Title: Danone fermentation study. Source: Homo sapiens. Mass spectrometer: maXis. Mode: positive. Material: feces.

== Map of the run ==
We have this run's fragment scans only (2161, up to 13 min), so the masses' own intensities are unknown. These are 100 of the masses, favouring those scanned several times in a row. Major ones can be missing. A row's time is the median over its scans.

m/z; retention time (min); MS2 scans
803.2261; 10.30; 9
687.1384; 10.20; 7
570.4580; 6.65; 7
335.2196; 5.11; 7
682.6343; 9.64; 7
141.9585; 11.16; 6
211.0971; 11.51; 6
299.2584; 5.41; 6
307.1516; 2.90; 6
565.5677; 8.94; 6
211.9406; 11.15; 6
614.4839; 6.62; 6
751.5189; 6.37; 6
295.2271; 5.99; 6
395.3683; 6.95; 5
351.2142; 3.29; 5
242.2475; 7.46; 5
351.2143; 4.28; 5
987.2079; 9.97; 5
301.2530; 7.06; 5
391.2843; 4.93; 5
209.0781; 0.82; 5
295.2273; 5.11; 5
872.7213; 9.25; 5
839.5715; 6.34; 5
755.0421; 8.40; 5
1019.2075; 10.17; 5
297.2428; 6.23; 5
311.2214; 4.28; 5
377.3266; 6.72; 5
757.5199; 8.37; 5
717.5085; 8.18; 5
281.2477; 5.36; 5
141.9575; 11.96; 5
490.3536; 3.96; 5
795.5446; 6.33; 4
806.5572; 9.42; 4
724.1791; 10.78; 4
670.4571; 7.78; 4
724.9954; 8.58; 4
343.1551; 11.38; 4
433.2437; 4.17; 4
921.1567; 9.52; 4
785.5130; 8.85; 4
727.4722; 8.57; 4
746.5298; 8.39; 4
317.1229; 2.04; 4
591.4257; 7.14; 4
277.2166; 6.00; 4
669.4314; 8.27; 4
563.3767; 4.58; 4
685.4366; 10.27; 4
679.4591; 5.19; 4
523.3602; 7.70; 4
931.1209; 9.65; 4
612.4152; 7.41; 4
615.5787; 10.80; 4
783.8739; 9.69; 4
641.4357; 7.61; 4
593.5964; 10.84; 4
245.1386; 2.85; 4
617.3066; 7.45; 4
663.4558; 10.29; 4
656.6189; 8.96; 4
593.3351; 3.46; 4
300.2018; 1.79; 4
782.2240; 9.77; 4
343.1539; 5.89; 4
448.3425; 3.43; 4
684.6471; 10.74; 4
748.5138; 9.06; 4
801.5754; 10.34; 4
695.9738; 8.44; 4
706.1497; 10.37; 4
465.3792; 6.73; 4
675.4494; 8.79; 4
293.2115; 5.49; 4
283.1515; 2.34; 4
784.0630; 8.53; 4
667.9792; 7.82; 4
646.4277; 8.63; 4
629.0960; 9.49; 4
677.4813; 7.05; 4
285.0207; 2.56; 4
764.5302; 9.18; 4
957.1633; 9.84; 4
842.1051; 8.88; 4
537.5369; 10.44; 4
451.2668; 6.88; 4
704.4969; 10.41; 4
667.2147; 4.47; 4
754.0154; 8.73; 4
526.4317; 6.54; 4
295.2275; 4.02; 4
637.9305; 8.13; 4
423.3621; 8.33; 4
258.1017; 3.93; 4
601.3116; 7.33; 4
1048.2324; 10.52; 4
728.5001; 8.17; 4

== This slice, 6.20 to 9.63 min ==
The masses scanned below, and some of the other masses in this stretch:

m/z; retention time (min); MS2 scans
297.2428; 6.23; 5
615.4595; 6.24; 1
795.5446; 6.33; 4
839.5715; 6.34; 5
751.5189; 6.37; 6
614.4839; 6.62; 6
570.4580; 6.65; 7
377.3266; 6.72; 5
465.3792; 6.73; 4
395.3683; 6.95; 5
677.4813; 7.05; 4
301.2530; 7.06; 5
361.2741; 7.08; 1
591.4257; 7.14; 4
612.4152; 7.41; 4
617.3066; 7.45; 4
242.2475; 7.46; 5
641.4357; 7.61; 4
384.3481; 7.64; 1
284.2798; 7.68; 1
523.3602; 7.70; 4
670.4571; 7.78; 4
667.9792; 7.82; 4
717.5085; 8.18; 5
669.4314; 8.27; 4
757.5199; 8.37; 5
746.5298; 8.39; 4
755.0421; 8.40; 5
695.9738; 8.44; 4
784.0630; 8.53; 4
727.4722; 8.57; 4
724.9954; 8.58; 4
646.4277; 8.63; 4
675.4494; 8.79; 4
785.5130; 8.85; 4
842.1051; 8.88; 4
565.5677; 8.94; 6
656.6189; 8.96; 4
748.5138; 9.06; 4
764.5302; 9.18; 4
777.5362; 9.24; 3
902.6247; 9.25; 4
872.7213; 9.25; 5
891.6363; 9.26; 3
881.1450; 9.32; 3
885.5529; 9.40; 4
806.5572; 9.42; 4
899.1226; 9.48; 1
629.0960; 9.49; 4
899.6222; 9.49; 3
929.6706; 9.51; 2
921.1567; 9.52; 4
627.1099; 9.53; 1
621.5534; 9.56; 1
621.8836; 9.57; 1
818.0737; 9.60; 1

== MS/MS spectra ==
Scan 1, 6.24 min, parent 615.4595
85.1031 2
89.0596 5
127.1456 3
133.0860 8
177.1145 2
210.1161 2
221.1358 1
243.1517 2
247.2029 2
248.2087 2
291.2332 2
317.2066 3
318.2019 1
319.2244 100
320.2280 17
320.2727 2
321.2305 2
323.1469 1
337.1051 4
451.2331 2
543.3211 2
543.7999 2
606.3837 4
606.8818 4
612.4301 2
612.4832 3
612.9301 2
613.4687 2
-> The ion is C36H64NaO6+.
Assigned peaks: m/z 319.2244 C18H32NaO3+

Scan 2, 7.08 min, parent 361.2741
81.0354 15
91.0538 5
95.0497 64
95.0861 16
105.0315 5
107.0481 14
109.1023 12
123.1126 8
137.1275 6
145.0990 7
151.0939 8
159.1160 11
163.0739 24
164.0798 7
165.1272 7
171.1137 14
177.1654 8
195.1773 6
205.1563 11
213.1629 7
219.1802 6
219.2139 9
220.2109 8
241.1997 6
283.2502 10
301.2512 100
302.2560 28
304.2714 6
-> The ion is C23H37O3+.
Ranked candidates for C23H36O3 [M+H]+: 3alpha-Acetyloxy-5alpha-pregnan-20-one, CC(=O)OC1CCC2(C)C(CCC3C2CCC2(C)C(C(C)=O)CCC32)C1 13% | CC(=O)OC1CCC2(C)C(CCC3C2CCC2(C)C(C)C(=O)CCC32)C1 6% | CC(=O)OC1CC2C3CCC4CCCCC4(C)C3CCC2(C)C1C(C)=O 6% | CC(=O)OC1CCC2C3CCC4CC(C(C)=O)CCC4(C)C3CCC12C 5% | not listed 70%
Assigned peaks: m/z 301.2512 C21H33O+ (loss of C2H4O2) | m/z 213.1629 C16H21+ (loss of C7H16O3) | m/z 165.1272 C11H17O+ (loss of C12H20O2) | m/z 159.1160 C12H15+ | m/z 107.0481 C7H7O+ | m/z 95.0861 C7H11+ | m/z 95.0497 C6H7O+ | m/z 91.0538 C7H7+

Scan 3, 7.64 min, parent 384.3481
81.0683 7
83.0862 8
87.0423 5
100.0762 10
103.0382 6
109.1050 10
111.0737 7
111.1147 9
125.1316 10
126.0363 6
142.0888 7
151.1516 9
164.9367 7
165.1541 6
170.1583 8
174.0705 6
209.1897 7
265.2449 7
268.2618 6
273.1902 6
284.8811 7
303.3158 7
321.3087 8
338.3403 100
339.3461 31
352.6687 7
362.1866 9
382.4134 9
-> The ion is C23H46NO3+.
Assigned peaks: m/z 338.3403 C22H44NO+ (loss of CH2O2) | m/z 209.1897 C14H25O+ (loss of C9H21NO2) | m/z 125.1316 C9H17+ | m/z 103.0382 C4H7O3+ | m/z 100.0762 C5H10NO+ | m/z 83.0862 C6H11+

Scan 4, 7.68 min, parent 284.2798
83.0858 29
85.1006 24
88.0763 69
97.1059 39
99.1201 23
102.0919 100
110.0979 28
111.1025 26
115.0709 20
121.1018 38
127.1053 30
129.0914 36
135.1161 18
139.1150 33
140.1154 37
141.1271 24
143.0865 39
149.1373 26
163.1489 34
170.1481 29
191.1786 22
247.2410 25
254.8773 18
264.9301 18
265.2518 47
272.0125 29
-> By mass alone: 83.0858 C6H11+.

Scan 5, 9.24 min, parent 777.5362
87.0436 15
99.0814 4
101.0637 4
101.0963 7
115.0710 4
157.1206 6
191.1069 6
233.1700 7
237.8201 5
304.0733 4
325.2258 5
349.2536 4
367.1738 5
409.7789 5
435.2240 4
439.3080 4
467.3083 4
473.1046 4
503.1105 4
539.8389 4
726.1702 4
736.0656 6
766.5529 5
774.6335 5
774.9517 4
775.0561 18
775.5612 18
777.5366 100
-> By mass alone: 101.0963 C6H13O+, 87.0436 C4H7O2+.

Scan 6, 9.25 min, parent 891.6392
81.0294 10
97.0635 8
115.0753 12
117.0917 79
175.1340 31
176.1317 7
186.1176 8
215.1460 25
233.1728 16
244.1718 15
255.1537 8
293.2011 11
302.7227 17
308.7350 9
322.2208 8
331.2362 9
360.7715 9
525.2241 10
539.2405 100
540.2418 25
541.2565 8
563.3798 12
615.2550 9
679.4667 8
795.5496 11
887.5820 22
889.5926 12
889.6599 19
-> By mass alone: 117.0917 C6H13O2+, 115.0753 C6H11O2+.

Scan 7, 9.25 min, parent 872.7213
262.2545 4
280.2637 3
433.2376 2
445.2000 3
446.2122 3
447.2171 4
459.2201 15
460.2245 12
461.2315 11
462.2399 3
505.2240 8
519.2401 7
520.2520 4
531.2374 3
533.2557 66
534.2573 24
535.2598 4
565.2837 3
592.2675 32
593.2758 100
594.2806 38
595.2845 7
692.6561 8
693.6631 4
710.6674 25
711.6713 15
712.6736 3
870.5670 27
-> The ion is C50H98NO10+.

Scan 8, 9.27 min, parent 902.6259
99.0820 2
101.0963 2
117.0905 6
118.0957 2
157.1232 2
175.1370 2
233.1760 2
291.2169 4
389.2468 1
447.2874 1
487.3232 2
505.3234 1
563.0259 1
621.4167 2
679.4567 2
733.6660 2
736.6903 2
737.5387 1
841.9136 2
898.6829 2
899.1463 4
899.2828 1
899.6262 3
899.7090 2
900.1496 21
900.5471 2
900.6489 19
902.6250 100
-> By mass alone: 101.0963 C6H13O+.

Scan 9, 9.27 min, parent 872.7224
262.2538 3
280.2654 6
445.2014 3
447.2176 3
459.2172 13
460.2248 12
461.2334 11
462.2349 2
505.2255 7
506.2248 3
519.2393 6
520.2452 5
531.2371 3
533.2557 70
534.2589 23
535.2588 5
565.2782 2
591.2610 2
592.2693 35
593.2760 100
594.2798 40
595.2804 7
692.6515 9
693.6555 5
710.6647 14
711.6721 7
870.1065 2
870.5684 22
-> The ion is C50H98NO10+. Some main peaks are unassigned, so the spectrum may be mixed.

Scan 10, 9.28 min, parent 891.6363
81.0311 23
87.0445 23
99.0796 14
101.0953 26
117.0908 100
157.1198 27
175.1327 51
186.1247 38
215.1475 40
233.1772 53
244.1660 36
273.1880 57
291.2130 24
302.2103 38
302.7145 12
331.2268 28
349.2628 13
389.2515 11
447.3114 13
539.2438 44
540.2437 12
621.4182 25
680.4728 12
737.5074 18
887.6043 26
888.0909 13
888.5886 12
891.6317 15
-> By mass alone: 117.0908 C6H13O2+, 87.0445 C4H7O2+.

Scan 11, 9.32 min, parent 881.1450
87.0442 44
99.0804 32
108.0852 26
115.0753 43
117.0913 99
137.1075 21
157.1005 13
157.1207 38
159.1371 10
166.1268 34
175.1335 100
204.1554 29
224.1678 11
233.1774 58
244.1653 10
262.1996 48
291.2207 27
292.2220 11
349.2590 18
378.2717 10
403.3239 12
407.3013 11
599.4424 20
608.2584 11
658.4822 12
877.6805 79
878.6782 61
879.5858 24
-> By mass alone: 157.1005 C12H13+, 137.1075 C8H13N2+, 117.0913 C6H13O2+, 115.0753 C6H11O2+, 99.0804 C6H11O+, 87.0442 C4H7O2+.

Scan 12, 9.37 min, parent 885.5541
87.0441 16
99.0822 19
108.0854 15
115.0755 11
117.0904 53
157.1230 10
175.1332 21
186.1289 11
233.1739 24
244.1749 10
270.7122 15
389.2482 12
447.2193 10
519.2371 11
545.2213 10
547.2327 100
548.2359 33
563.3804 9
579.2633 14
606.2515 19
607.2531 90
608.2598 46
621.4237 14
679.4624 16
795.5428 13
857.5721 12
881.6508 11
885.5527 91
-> C55H73N4O6+; most likely C55H72N4O6 as [M+H]+. No structure assigned. Likely class: Tetrapyrroles and derivatives.
Ranked candidates for C55H72N4O6 [M+H]+: Pheophytin-b, C=Cc1c(C)c2cc3nc(c4c5[nH]c(cc6nc(cc1[nH]2)C(C=O)=C6CC)c(C)c5C(=O)C4C(=O)OC)C(CCC(=O)OCC=C(C)CCCC(C)CCCC(C)CCCC(C)C)C3C 21% | C=CC1=C(C)c2cc3[nH]c(c4c5nc(cc6[nH]c(cc1n2)c(C=O)c6CC)C(C)=C5C(=O)C4C(=O)OC)C(CCC(=O)OCC=C(C)CCCC(C)CCCC(C)CCCC(C)C)C3C 8% | C=CC1=C(C)C2=NC1=CC1=NC(=C(CC)C1=CO)C=c1[nH]c3c(c1C)C(=O)C(C(=O)OC)C=3C1=NC(=C2)C(C)C1CCC(=O)OCC=C(C)CCCC(C)CCCC(C)CCCC(C)C 5% | not listed 66%
Assigned peaks: m/z 885.5527 C55H73N4O6+ precursor | m/z 679.4624 C48H59N2O+ | m/z 621.4237 C38H57N2O5+ | m/z 607.2531 C35H35N4O6+ | m/z 579.2633 C36H37NO6+• | m/z 563.3804 C30H51N4O6+ | m/z 547.2327 C33H31N4O4+ | m/z 545.2213 C35H31NO5+• | m/z 519.2371 C32H31N4O3+ | m/z 389.2482 C27H33O2+ | m/z 233.1739 C12H25O4+ | m/z 175.1332 C9H19O3+ | m/z 157.1230 C9H17O2+ | m/z 117.0904 C6H13O2+ | m/z 115.0755 C6H11O2+ | m/z 87.0441 C4H7O2+

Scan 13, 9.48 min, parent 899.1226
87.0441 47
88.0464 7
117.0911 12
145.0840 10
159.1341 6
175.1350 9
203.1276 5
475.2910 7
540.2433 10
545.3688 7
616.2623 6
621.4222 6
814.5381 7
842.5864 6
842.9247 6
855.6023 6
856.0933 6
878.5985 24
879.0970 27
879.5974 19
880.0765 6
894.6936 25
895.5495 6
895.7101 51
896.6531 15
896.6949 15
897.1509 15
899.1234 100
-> By mass alone: 117.0911 C6H13O2+, 87.0441 C4H7O2+.

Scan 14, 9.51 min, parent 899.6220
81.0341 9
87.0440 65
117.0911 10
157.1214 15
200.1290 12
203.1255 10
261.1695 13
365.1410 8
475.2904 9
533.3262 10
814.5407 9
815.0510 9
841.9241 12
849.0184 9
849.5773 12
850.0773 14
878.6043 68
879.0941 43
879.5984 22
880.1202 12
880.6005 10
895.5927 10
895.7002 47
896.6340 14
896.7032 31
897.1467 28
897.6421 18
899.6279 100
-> By mass alone: 117.0911 C6H13O2+, 87.0440 C4H7O2+, 81.0341 C5H5O+.

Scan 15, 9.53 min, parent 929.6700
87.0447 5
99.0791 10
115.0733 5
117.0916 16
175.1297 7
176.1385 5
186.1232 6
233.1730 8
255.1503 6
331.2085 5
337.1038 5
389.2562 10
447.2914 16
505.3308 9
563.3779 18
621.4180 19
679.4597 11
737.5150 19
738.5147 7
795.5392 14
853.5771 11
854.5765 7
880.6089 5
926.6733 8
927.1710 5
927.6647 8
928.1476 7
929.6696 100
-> By mass alone: 117.0916 C6H13O2+, 87.0447 C4H7O2+.

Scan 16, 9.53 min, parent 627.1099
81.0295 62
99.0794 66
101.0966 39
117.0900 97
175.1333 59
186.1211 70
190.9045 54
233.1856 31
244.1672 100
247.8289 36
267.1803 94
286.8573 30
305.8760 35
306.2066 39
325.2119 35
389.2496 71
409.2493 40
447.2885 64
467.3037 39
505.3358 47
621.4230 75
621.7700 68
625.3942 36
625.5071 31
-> Tentative composition C20H29N4O15P2+. Some main peaks are unassigned, so the spectrum may be mixed.

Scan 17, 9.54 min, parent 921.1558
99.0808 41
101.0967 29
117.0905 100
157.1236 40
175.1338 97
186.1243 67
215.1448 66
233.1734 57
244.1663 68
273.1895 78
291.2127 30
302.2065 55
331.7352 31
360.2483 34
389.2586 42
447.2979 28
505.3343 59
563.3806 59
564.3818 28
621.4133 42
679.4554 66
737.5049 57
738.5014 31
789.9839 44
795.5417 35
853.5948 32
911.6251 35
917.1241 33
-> By mass alone: 101.0967 C6H13O+, 99.0808 C6H11O+.

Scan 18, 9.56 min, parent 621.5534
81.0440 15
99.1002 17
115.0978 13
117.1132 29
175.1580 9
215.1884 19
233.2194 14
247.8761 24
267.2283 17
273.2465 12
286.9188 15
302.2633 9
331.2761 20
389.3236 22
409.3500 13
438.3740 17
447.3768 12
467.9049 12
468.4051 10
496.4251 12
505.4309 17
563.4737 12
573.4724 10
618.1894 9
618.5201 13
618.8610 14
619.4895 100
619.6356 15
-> By mass alone: 117.1132 C4H13N4+, 115.0978 C4H11N4+, 81.0440 C4H5N2+.

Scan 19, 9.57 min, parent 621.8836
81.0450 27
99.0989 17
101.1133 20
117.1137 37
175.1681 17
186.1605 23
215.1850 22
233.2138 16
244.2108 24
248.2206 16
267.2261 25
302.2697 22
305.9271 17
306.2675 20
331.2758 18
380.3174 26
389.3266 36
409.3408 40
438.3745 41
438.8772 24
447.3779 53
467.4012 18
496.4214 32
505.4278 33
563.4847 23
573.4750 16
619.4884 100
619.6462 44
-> By mass alone: 117.1137 C4H13N4+, 81.0450 C4H5N2+.

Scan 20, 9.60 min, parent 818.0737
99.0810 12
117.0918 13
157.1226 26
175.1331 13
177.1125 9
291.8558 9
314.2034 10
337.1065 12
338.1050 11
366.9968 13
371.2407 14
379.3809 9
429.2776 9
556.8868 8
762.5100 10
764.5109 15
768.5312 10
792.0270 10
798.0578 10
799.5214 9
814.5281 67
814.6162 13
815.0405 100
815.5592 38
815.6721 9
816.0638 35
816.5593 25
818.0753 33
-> By mass alone: 157.1226 C9H17O2+, 99.0810 C6H11O+.

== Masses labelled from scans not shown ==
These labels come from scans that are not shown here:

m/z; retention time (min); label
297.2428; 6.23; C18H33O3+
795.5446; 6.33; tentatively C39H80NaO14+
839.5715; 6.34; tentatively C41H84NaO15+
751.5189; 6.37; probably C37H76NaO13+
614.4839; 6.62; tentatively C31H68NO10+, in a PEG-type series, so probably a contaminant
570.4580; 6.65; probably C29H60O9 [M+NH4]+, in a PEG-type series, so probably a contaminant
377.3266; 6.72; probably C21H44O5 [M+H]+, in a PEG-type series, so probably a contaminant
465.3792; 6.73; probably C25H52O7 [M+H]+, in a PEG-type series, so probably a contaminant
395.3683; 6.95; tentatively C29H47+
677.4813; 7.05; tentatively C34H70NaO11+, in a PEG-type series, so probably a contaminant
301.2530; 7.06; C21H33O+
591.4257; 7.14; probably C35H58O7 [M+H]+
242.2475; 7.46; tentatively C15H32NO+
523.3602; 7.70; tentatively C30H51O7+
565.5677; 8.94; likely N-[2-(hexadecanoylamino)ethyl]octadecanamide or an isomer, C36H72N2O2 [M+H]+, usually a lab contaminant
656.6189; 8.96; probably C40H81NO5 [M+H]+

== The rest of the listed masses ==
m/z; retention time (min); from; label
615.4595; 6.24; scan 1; C36H64NaO6+
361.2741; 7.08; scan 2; C23H37O3+
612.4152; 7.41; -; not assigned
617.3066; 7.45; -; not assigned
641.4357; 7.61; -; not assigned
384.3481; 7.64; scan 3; C23H46NO3+
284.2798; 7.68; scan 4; not assigned
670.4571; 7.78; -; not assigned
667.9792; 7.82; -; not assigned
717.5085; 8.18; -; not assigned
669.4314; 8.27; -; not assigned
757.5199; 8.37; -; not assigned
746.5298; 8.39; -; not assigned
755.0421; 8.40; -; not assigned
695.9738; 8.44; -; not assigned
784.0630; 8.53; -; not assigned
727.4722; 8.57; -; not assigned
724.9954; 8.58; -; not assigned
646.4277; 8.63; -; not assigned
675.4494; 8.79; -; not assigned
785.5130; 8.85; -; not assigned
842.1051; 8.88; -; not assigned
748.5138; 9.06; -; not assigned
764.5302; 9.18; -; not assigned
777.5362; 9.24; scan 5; not assigned
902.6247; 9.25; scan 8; not assigned
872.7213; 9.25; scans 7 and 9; probably C50H98NO10+
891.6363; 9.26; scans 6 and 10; not assigned
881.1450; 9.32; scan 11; not assigned
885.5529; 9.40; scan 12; probably C55H72N4O6 [M+H]+
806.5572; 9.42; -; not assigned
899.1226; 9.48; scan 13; not assigned
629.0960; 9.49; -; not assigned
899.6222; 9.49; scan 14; not assigned
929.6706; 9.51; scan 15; not assigned
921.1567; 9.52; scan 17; not assigned
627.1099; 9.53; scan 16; tentatively C20H29N4O15P2+ (the spectrum may be mixed)
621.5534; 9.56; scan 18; not assigned
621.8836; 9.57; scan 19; not assigned
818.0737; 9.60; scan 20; not assigned